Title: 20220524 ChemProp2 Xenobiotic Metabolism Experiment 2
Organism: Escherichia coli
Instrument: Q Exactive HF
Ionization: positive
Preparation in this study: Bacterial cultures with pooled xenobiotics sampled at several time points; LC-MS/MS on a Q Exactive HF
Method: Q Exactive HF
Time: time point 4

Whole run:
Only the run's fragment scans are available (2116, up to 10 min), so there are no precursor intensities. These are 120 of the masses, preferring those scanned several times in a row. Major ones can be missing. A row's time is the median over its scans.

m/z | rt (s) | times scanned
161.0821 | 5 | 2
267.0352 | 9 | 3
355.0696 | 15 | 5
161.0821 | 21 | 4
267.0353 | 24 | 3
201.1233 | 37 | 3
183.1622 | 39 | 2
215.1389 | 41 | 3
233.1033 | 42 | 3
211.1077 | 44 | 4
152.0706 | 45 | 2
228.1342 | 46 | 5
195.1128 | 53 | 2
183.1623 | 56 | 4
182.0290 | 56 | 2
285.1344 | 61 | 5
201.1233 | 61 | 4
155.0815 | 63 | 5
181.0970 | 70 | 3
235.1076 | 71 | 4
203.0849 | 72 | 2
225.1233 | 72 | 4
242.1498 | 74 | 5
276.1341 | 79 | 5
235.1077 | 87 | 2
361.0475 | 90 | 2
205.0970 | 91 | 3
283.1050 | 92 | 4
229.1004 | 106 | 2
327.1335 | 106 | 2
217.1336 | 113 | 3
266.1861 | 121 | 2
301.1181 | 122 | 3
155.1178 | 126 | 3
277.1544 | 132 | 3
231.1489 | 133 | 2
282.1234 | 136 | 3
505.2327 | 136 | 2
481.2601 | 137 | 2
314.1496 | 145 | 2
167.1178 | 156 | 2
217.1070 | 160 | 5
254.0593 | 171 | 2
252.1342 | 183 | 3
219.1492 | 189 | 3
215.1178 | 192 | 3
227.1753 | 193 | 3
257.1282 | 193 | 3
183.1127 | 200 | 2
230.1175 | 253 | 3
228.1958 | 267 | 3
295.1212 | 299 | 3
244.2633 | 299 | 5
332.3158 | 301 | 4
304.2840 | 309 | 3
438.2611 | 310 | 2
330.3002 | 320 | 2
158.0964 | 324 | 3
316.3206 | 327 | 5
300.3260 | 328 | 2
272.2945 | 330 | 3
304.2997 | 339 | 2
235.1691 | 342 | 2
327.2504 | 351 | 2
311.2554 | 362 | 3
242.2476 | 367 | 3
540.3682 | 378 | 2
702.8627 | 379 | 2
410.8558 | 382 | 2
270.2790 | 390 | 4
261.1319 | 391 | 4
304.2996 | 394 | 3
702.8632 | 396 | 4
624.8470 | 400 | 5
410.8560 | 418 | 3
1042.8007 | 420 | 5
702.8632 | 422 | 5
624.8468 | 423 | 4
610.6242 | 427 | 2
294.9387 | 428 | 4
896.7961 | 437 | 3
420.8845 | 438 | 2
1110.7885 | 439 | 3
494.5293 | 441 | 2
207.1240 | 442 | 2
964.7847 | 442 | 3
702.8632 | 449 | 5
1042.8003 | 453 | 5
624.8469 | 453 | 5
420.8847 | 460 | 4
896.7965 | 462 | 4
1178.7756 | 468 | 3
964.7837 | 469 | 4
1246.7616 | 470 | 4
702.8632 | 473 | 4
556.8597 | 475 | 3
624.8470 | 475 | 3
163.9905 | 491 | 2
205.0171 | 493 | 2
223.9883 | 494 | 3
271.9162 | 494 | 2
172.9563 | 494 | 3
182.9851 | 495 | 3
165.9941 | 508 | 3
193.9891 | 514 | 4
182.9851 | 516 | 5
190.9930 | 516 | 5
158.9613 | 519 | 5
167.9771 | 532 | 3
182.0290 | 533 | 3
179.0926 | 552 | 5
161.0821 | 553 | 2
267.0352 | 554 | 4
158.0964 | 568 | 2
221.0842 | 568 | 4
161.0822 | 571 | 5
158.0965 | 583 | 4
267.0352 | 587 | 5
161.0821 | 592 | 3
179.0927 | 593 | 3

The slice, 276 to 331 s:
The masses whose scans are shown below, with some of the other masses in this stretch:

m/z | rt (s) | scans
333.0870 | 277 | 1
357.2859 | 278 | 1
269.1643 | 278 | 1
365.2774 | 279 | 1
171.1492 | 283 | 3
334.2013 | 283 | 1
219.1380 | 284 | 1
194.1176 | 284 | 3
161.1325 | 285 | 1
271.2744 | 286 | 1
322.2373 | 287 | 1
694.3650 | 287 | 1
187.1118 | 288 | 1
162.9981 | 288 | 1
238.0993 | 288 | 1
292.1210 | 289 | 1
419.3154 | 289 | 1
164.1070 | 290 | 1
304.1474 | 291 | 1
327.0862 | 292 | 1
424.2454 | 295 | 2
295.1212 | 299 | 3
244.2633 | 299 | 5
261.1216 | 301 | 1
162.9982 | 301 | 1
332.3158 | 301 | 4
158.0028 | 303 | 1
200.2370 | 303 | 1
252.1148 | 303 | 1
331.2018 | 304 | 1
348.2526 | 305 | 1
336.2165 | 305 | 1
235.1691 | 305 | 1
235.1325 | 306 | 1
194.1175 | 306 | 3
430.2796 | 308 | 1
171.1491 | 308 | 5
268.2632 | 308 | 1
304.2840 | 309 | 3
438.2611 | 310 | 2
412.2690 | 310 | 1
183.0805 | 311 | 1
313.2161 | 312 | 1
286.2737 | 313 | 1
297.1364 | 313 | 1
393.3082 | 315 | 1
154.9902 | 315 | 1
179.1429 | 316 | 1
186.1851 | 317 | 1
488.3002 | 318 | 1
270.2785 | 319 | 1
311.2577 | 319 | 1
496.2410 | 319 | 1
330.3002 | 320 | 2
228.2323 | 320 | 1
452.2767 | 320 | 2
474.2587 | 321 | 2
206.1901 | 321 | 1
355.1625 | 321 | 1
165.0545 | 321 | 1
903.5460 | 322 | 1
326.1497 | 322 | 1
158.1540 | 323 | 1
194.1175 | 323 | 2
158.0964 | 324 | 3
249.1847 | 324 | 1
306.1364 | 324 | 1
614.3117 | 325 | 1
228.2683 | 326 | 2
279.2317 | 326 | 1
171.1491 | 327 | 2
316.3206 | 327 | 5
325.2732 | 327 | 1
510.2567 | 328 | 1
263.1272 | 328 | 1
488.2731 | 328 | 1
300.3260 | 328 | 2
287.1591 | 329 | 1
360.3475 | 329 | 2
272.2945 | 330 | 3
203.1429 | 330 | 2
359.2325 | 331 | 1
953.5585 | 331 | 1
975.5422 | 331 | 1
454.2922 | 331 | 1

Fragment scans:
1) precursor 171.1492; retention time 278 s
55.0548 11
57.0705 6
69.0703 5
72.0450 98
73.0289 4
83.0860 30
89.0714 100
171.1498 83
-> C9H19N2O+; most likely C9H18N2O as [M+H]+. No structure assigned. Estimated probability 0.89.
Possible structures for C9H18N2O [M+H]+ (probability):
  3-Cyclohexyl-1,1-dimethylurea, CN(C)C(=O)NC1CCCCC1 0.28
  something else 0.72
Annotated peaks:
  m/z 55.0548 C4H7+
  m/z 57.0705 C4H9+
  m/z 69.0703 C5H9+
  m/z 72.0450 C3H6NO+ (C6H13N lost)
  m/z 83.0860 C6H11+ (C3H8N2O lost)
  m/z 89.0714 C3H9N2O+ (C6H10 lost)
  m/z 171.1498 precursor

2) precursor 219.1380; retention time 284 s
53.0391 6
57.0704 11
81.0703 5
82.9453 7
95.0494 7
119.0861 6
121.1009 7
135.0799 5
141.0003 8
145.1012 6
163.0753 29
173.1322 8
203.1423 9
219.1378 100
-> Mass differences fit CH2O2 to 173.1322, C4H8 to 163.0753. Fragments with one fitting formula: 173.1322 C13H17+, 145.1012 C11H13+, 121.1009 C9H13+, 119.0861 C9H11+, 95.0494 C6H7O+, 81.0703 C6H9+, 57.0704 C4H9+, 53.0391 C4H5+.

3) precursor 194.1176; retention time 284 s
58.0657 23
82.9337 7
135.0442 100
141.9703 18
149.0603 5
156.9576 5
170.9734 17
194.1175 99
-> Ion formula C11H16NO2+; adduct and structure open. A better scan would help confirm this. Estimated probability 0.96.
Annotated peaks:
  m/z 58.0657 C3H8N+
  m/z 135.0442 C8H7O2+ (C3H9N lost)
  m/z 149.0603 C9H9O2+ (C2H7N lost)
  m/z 194.1175 precursor

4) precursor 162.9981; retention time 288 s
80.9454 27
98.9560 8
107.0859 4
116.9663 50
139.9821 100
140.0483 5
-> Likely inorganic or metal-containing ion. Estimated probability 0.80.

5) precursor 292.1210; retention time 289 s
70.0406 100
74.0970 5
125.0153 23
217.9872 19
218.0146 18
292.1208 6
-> Likely Uniconazole, CC(C)(C)C(O)C(=Cc1ccc(Cl)cc1)n1cncn1 (C15H18ClN3O, [M+H]+). Estimated probability 0.72.
Possible structures for C15H18ClN3O [M+H]+ (probability):
  Uniconazole, CC(C)(C)C(O)C(=Cc1ccc(Cl)cc1)n1cncn1 0.72
  something else 0.28
Annotated peaks:
  m/z 74.0970 C4H12N+
  m/z 125.0153 C7H6Cl+ chlorobenzyl
  m/z 292.1208 precursor

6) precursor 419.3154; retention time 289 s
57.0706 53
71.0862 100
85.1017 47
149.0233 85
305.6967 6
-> C26H43O4+; most likely C26H42O4 as [M+H]+. No structure assigned. Estimated probability 0.98.
Annotated peaks:
  m/z 57.0706 C4H9+
  m/z 71.0862 C5H11+
  m/z 85.1017 C6H13+
  m/z 149.0233 C8H5O3+

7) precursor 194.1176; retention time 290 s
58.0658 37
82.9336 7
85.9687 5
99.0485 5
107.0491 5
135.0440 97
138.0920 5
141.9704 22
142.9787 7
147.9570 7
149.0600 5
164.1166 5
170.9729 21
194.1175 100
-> Ion formula C11H16NO2+; adduct and structure open. A better scan would help confirm this. Estimated probability 0.98.
Annotated peaks:
  m/z 58.0658 C3H8N+
  m/z 107.0491 C7H7O+ (C4H9NO lost)
  m/z 135.0440 C8H7O2+ (C3H9N lost)
  m/z 138.0920 C8H12NO+ (C3H4O lost)
  m/z 149.0600 C9H9O2+ (C2H7N lost)
  m/z 194.1175 precursor

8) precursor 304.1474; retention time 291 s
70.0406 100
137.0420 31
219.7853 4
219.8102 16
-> Ranked ion formulas (unconfirmed): C16H22N3OS+, score 0.82. The first would be C16H21N3OS as [M+H]+.

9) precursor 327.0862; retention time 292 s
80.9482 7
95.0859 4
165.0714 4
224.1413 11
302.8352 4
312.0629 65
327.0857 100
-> C18H15O6+; most likely C18H14O6 as [M+H]+. No structure assigned. Estimated probability 0.74.
Annotated peaks:
  m/z 312.0629 C17H12O6+•
  m/z 327.0857 precursor

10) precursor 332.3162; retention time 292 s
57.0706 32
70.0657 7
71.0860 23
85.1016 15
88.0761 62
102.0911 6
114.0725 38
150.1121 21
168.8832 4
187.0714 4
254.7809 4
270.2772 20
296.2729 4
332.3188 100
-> Fragments with one fitting formula: 150.1121 C6H16NO3+, 102.0911 C5H12NO+, 88.0761 C4H10NO+, 85.1016 C6H13+, 71.0860 C5H11+, 70.0657 C4H8N+.

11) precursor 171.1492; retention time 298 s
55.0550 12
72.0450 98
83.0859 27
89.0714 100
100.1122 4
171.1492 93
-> C9H19N2O+; most likely C9H18N2O as [M+H]+. No structure assigned. Estimated probability 0.90.
Possible structures for C9H18N2O [M+H]+ (probability):
  3-Cyclohexyl-1,1-dimethylurea, CN(C)C(=O)NC1CCCCC1 0.28
  something else 0.72
Annotated peaks:
  m/z 55.0550 C4H7+
  m/z 72.0450 C3H6NO+ (C6H13N lost)
  m/z 83.0859 C6H11+ (C3H8N2O lost)
  m/z 89.0714 C3H9N2O+ (C6H10 lost)
  m/z 100.1122 C6H14N+ (C3H5NO lost)
  m/z 171.1492 precursor

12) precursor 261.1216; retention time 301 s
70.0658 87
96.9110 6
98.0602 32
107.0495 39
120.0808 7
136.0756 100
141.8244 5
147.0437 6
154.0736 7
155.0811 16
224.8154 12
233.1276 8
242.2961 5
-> Fragments with one fitting formula: 136.0756 C8H10NO+, 120.0808 C8H10N+, 107.0495 C7H7O+, 98.0602 C5H8NO+.

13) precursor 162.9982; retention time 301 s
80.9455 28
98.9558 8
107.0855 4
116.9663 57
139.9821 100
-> Likely inorganic or metal-containing ion. Estimated probability 0.80.

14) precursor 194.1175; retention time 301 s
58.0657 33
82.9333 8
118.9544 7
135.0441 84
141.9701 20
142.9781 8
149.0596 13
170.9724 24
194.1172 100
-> Ion formula C11H16NO2+; adduct and structure open. A better scan would help confirm this. Estimated probability 0.98.
Annotated peaks:
  m/z 58.0657 C3H8N+
  m/z 135.0441 C8H7O2+ (C3H9N lost)
  m/z 149.0596 C9H9O2+ (C2H7N lost)
  m/z 194.1172 precursor

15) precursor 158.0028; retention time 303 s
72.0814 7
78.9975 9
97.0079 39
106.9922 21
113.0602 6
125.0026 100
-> No annotation.

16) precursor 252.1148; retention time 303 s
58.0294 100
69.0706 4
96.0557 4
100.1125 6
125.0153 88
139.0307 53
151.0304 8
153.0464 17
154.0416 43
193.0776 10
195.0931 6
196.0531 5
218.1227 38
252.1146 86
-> C14H19ClNO+; most likely C14H18ClNO as [M+H]+. No structure assigned. Estimated probability 0.85. Likely class: Benzene and substituted derivatives.
Annotated peaks:
  m/z 58.0294 C2H4NO+
  m/z 69.0706 C5H9+
  m/z 100.1125 C6H14N+
  m/z 125.0153 C7H6Cl+
  m/z 139.0307 C8H8Cl+
  m/z 151.0304 C9H8Cl+
  m/z 153.0464 C9H10Cl+ (C5H9NO lost)
  m/z 154.0416 C8H9ClN+ (C6H10O lost)
  m/z 193.0776 C12H14Cl+ (C2H5NO lost)
  m/z 195.0931 C12H16Cl+ (C2H3NO lost)
  m/z 196.0531 C10H11ClNO+ (C4H8 lost)
  m/z 252.1146 precursor

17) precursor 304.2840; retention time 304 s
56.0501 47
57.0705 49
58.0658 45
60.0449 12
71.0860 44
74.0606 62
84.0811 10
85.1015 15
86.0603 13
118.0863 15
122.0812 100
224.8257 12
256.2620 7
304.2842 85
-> [M+H]+ of C17H37NO3; a weak lead is N,N-bis(2-hydroxyethyl)tridecan-1-amine oxide, CCCCCCCCCCCCC[N+]([O-])(CCO)CCO or something close to it. Estimated probability 0.51.
Annotated peaks:
  m/z 56.0501 C3H6N+
  m/z 57.0705 C4H9+
  m/z 58.0658 C3H8N+
  m/z 60.0449 C2H6NO+
  m/z 71.0860 C5H11+
  m/z 74.0606 C3H8NO+
  m/z 84.0811 C5H10N+
  m/z 85.1015 C6H13+
  m/z 86.0603 C4H8NO+
  m/z 118.0863 C5H12NO2+
  m/z 122.0812 C4H12NO3+
  m/z 304.2842 precursor

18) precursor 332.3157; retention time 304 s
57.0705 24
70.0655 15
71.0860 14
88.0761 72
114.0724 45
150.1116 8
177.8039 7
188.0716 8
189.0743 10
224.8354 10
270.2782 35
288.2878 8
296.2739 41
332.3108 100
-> Fragments with one fitting formula: 88.0761 C4H10NO+, 71.0860 C5H11+, 70.0655 C4H8N+, 57.0705 C4H9+.

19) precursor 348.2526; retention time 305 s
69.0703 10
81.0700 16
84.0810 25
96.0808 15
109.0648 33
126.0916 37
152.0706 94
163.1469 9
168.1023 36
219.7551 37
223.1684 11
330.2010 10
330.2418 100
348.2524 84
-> Ion formula C21H34NO3+; adduct and structure open. Estimated probability 1.00.
Annotated peaks:
  m/z 69.0703 C5H9+
  m/z 81.0700 C6H9+
  m/z 84.0810 C5H10N+
  m/z 96.0808 C6H10N+
  m/z 109.0648 C7H9O+
  m/z 126.0916 C7H12NO+
  m/z 152.0706 C8H10NO2+
  m/z 168.1023 C9H14NO2+
  m/z 348.2524 precursor

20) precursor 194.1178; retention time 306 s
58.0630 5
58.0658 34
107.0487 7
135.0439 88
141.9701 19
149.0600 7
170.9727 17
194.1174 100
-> Tentatively (4-carboxyphenyl)methyl-trimethylazanium, C[N+](C)(C)Cc1ccc(C(=O)O)cc1 (C11H16NO2, [M]+). Estimated probability 0.51.
Possible structures for C11H16NO2 [M]+ (probability):
  (4-carboxyphenyl)methyl-trimethylazanium, C[N+](C)(C)Cc1ccc(C(=O)O)cc1 0.51
  (3-carboxyphenyl)methyl-trimethylazanium, C[N+](C)(C)Cc1cccc(C(=O)O)c1 0.06
  something else 0.43
Annotated peaks:
  m/z 58.0658 C3H8N+
  m/z 107.0487 C7H7O+ (C4H9NO lost)
  m/z 135.0439 C8H7O2+ (C3H9N lost)
  m/z 149.0600 C9H9O2+ (C2H7N lost)
  m/z 194.1174 precursor

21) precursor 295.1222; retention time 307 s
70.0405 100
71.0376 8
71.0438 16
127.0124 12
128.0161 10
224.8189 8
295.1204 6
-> Fragments with one fitting formula: 70.0405 C2H4N3+. Ranked ion formulas (unconfirmed): C13H19N4O2S+, score 0.17.

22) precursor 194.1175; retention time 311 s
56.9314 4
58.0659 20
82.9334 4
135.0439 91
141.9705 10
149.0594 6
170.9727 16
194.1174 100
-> Tentatively (4-carboxyphenyl)methyl-trimethylazanium, C[N+](C)(C)Cc1ccc(C(=O)O)cc1 (C11H16NO2, [M]+). Estimated probability 0.55.
Possible structures for C11H16NO2 [M]+ (probability):
  (4-carboxyphenyl)methyl-trimethylazanium, C[N+](C)(C)Cc1ccc(C(=O)O)cc1 0.55
  (3-carboxyphenyl)methyl-trimethylazanium, C[N+](C)(C)Cc1cccc(C(=O)O)c1 0.06
  something else 0.39
Annotated peaks:
  m/z 58.0659 C3H8N+
  m/z 135.0439 C8H7O2+ (C3H9N lost)
  m/z 149.0594 C9H9O2+ (C2H7N lost)
  m/z 194.1174 precursor

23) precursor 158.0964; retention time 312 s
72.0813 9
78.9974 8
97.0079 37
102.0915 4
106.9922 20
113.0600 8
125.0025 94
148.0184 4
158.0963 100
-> Not annotated.

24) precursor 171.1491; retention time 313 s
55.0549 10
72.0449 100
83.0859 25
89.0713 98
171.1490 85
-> C9H19N2O+; most likely C9H18N2O as [M+H]+. No structure assigned. Estimated probability 0.89.
Possible structures for C9H18N2O [M+H]+ (probability):
  3-Cyclohexyl-1,1-dimethylurea, CN(C)C(=O)NC1CCCCC1 0.28
  something else 0.72
Annotated peaks:
  m/z 55.0549 C4H7+
  m/z 72.0449 C3H6NO+ (C6H13N lost)
  m/z 83.0859 C6H11+ (C3H8N2O lost)
  m/z 89.0713 C3H9N2O+ (C6H10 lost)
  m/z 171.1490 precursor

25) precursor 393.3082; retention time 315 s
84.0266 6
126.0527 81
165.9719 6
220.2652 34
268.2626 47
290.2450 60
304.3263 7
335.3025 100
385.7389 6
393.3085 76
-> [M+Na]+ of C21H42N2O3; probably Myristamidopropyl betaine, CCCCCCCCCCCCCC(=O)NCCC[N+](C)(C)CC(=O)[O-] or a near isomer. Estimated probability 0.73. Likely class: Carboxylic acids and derivatives.
Annotated peaks:
  m/z 126.0527 C4H9NNaO2+
  m/z 290.2450 C17H33NNaO+
  m/z 335.3025 C19H40N2NaO+ (C2H2O2 lost)
  m/z 393.3085 precursor

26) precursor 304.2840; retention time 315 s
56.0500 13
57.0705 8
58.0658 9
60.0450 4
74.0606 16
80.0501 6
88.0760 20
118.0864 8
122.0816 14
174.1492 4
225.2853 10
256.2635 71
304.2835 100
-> [M+H]+ of C17H37NO3; a weak lead is N,N-bis(2-hydroxyethyl)tridecan-1-amine oxide, CCCCCCCCCCCCC[N+]([O-])(CCO)CCO or something close to it. Estimated probability 0.54.
Annotated peaks:
  m/z 56.0500 C3H6N+
  m/z 57.0705 C4H9+
  m/z 58.0658 C3H8N+
  m/z 60.0450 C2H6NO+
  m/z 74.0606 C3H8NO+
  m/z 80.0501 C5H6N+
  m/z 88.0760 C4H10NO+
  m/z 118.0864 C5H12NO2+
  m/z 122.0816 C4H12NO3+
  m/z 174.1492 C9H20NO2+
  m/z 256.2635 C16H34NO+ (CH4O2 lost)
  m/z 304.2835 precursor

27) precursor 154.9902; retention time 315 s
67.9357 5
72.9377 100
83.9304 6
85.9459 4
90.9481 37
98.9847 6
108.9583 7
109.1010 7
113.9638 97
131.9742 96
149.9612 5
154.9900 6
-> Likely inorganic or metal-containing ion. Estimated probability 0.80.

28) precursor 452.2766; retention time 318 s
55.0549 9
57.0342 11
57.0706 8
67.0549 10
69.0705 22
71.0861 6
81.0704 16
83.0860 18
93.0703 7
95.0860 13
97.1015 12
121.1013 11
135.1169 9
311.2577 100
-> [M+H]+ of LPE 16:1, C21H42NO7P (rule-based lipid annotation).
Annotated peaks:
  m/z 55.0549 C4H7+
  m/z 57.0342 C3H5O+
  m/z 57.0706 C4H9+
  m/z 67.0549 C5H7+
  m/z 69.0705 C5H9+
  m/z 71.0861 C5H11+
  m/z 81.0704 C6H9+
  m/z 83.0860 C6H11+
  m/z 93.0703 C7H9+
  m/z 95.0860 C7H11+
  m/z 97.1015 C7H13+
  m/z 121.1013 C9H13+
  m/z 135.1169 C10H15+
  m/z 311.2577 C19H35O3+

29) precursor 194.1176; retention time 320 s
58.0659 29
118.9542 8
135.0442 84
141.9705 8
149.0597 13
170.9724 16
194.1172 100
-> Tentatively (4-carboxyphenyl)methyl-trimethylazanium, C[N+](C)(C)Cc1ccc(C(=O)O)cc1 (C11H16NO2, [M]+). Estimated probability 0.55.
Possible structures for C11H16NO2 [M]+ (probability):
  (4-carboxyphenyl)methyl-trimethylazanium, C[N+](C)(C)Cc1ccc(C(=O)O)cc1 0.55
  (3-carboxyphenyl)methyl-trimethylazanium, C[N+](C)(C)Cc1cccc(C(=O)O)c1 0.06
  something else 0.39
Annotated peaks:
  m/z 58.0659 C3H8N+
  m/z 135.0442 C8H7O2+ (C3H9N lost)
  m/z 149.0597 C9H9O2+ (C2H7N lost)
  m/z 194.1172 precursor

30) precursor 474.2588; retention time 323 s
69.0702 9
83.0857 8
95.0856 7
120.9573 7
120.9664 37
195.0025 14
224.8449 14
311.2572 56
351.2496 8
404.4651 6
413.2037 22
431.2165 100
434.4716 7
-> Elutes with scan 28, and the two masses fit one molecule, C21H42NO7P, as [M+H]+ there and [M+Na]+ here. Tentatively the lipid LPE 16:1 (C21H42NO7P, [M+Na]+). Estimated probability 0.50.
Annotated peaks:
  m/z 69.0702 C5H9+
  m/z 83.0857 C6H11+
  m/z 95.0856 C7H11+
  m/z 195.0025 C3H9NaO6P+
  m/z 311.2572 C19H35O3+
  m/z 351.2496 C19H36NaO4+
  m/z 431.2165 C19H37NaO7P+ (C2H5N lost)

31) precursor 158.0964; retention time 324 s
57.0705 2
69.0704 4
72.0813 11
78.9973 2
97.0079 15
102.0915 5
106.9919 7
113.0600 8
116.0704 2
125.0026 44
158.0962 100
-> Best ion formula, uncertain: C11H12N+. Possibly formed in the source.

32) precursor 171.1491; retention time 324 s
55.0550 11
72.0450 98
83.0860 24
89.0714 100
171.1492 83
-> C9H19N2O+; most likely C9H18N2O as [M+H]+. No structure assigned. Estimated probability 0.90.
Possible structures for C9H18N2O [M+H]+ (probability):
  3-Cyclohexyl-1,1-dimethylurea, CN(C)C(=O)NC1CCCCC1 0.28
  something else 0.72
Annotated peaks:
  m/z 55.0550 C4H7+
  m/z 72.0450 C3H6NO+ (C6H13N lost)
  m/z 83.0860 C6H11+ (C3H8N2O lost)
  m/z 89.0714 C3H9N2O+ (C6H10 lost)
  m/z 171.1492 precursor

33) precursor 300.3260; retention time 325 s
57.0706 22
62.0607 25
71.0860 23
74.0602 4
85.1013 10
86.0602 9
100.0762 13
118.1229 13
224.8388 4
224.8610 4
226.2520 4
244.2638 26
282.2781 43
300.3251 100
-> C19H42NO+; most likely C19H41NO as [M+H]+. No structure assigned. Estimated probability 0.72.
Annotated peaks:
  m/z 57.0706 C4H9+
  m/z 62.0607 C2H8NO+
  m/z 71.0860 C5H11+
  m/z 74.0602 C3H8NO+
  m/z 85.1013 C6H13+
  m/z 118.1229 C6H16NO+
  m/z 244.2638 C15H34NO+ (C4H8 lost)
  m/z 300.3251 precursor

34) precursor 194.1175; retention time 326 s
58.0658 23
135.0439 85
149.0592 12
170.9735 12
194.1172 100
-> Tentatively (4-carboxyphenyl)methyl-trimethylazanium, C[N+](C)(C)Cc1ccc(C(=O)O)cc1 (C11H16NO2, [M]+). Estimated probability 0.56.
Possible structures for C11H16NO2 [M]+ (probability):
  (4-carboxyphenyl)methyl-trimethylazanium, C[N+](C)(C)Cc1ccc(C(=O)O)cc1 0.56
  (3-carboxyphenyl)methyl-trimethylazanium, C[N+](C)(C)Cc1cccc(C(=O)O)c1 0.06
  something else 0.38
Annotated peaks:
  m/z 58.0658 C3H8N+
  m/z 135.0439 C8H7O2+ (C3H9N lost)
  m/z 149.0592 C9H9O2+ (C2H7N lost)
  m/z 194.1172 precursor

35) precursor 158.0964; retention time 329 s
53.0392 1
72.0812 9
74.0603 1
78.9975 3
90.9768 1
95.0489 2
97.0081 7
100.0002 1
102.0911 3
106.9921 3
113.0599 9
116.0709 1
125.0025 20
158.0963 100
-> Unknown.

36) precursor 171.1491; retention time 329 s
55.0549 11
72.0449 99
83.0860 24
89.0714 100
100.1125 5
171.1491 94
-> C9H19N2O+; most likely C9H18N2O as [M+H]+. No structure assigned. Estimated probability 0.90.
Possible structures for C9H18N2O [M+H]+ (probability):
  3-Cyclohexyl-1,1-dimethylurea, CN(C)C(=O)NC1CCCCC1 0.28
  something else 0.72
Annotated peaks:
  m/z 55.0549 C4H7+
  m/z 72.0449 C3H6NO+ (C6H13N lost)
  m/z 83.0860 C6H11+ (C3H8N2O lost)
  m/z 89.0714 C3H9N2O+ (C6H10 lost)
  m/z 100.1125 C6H14N+ (C3H5NO lost)
  m/z 171.1491 precursor

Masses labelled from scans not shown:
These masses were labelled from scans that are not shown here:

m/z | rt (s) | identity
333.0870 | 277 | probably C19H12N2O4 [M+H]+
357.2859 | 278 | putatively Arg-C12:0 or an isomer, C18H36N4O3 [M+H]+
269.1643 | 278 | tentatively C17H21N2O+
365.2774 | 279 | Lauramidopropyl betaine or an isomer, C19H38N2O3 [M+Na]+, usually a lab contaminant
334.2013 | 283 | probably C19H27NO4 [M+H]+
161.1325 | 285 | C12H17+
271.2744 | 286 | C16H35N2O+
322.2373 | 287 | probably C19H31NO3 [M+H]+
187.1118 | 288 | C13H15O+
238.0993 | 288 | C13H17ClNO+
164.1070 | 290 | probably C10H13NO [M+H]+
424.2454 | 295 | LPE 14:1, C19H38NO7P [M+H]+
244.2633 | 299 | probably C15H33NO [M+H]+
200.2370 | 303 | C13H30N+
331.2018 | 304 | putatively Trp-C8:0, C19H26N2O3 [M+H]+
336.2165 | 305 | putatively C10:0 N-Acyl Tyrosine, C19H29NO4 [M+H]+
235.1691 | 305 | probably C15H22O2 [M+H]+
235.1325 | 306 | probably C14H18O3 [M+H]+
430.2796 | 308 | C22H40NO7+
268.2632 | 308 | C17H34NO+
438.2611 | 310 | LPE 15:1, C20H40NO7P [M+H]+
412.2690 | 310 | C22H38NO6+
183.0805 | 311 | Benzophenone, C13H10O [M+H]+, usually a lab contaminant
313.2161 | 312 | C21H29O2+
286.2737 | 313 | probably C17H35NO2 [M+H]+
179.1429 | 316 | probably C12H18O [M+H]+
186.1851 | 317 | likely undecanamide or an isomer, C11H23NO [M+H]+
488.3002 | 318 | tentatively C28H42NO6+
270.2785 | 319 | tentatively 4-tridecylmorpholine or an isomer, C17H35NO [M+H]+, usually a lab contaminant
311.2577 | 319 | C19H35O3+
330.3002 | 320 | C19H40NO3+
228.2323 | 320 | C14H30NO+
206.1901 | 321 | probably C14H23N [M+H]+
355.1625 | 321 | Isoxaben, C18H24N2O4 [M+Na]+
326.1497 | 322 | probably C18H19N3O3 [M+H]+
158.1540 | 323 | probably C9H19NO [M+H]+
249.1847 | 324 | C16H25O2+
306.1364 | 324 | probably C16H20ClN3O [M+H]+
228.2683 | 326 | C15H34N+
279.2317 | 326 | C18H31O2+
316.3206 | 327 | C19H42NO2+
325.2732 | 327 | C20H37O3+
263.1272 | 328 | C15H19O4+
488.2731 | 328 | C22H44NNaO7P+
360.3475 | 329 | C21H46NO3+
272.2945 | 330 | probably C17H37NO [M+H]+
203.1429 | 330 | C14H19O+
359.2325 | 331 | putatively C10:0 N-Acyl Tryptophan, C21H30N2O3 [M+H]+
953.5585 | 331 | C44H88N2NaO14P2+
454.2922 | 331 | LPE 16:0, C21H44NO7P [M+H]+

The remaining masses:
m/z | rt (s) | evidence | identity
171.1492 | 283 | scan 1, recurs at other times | probably C9H18N2O [M+H]+ (perhaps background, or a peak's tail)
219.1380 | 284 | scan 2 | unknown
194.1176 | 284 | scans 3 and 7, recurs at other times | probably C11H16NO2+ (perhaps background, or a peak's tail)
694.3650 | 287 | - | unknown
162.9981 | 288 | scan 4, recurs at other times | probably an inorganic or metal-containing ion (perhaps background, or a peak's tail)
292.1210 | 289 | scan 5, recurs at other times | likely Uniconazole, C15H18ClN3O [M+H]+ (perhaps background, or a peak's tail)
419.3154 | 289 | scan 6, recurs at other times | probably C26H42O4 [M+H]+ (perhaps background, or a peak's tail)
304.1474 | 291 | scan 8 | unknown
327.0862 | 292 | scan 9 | probably C18H14O6 [M+H]+
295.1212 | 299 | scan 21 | unknown
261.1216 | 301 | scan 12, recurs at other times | unknown (perhaps background, or a peak's tail)
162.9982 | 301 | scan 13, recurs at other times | probably an inorganic or metal-containing ion (perhaps background, or a peak's tail)
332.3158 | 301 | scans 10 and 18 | unknown
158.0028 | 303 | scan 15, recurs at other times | unknown (perhaps background, or a peak's tail)
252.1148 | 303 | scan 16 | probably C14H18ClNO [M+H]+
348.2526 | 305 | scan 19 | C21H34NO3+
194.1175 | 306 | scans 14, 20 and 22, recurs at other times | tentatively (4-carboxyphenyl)methyl-trimethylazanium, C11H16NO2 [M]+, usually a lab contaminant (perhaps background, or a peak's tail)
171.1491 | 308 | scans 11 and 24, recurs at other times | probably C9H18N2O [M+H]+ (perhaps background, or a peak's tail)
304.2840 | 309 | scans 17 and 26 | tentatively N,N-bis(2-hydroxyethyl)tridecan-1-amine oxide or an isomer, C17H37NO3 [M+H]+, usually a lab contaminant
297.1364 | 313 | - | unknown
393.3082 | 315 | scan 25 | likely Myristamidopropyl betaine or an isomer, C21H42N2O3 [M+Na]+, usually a lab contaminant
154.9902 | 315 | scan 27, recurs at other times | probably an inorganic or metal-containing ion (perhaps background, or a peak's tail)
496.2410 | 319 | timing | probably [M+2Na-H]+ of the molecule that gives 452.2767 (LPE 16:1)
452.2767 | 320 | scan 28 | LPE 16:1, C21H42NO7P [M+H]+
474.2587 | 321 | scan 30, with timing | probably [M+Na]+ of the molecule that gives 452.2767 (LPE 16:1)
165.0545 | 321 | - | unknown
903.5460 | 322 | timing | probably [2M+H]+ of the molecule that gives 452.2767 (LPE 16:1)
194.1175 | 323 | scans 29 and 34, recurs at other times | tentatively (4-carboxyphenyl)methyl-trimethylazanium, C11H16NO2 [M]+, usually a lab contaminant (perhaps background, or a peak's tail)
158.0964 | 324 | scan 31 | tentatively C11H12N+
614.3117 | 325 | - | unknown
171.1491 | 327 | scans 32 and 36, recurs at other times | probably C9H18N2O [M+H]+ (perhaps background, or a peak's tail)
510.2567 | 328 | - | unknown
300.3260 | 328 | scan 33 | probably C19H41NO [M+H]+
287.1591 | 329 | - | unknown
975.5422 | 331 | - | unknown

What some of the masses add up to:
- At 320 s, 4 masses probably come from one molecule, LPE 16:1 (C21H42NO7P): 452.2767 [M+H]+, 474.2587 [M+Na]+, 496.2410 [M+2Na-H]+ and 903.5460 [2M+H]+.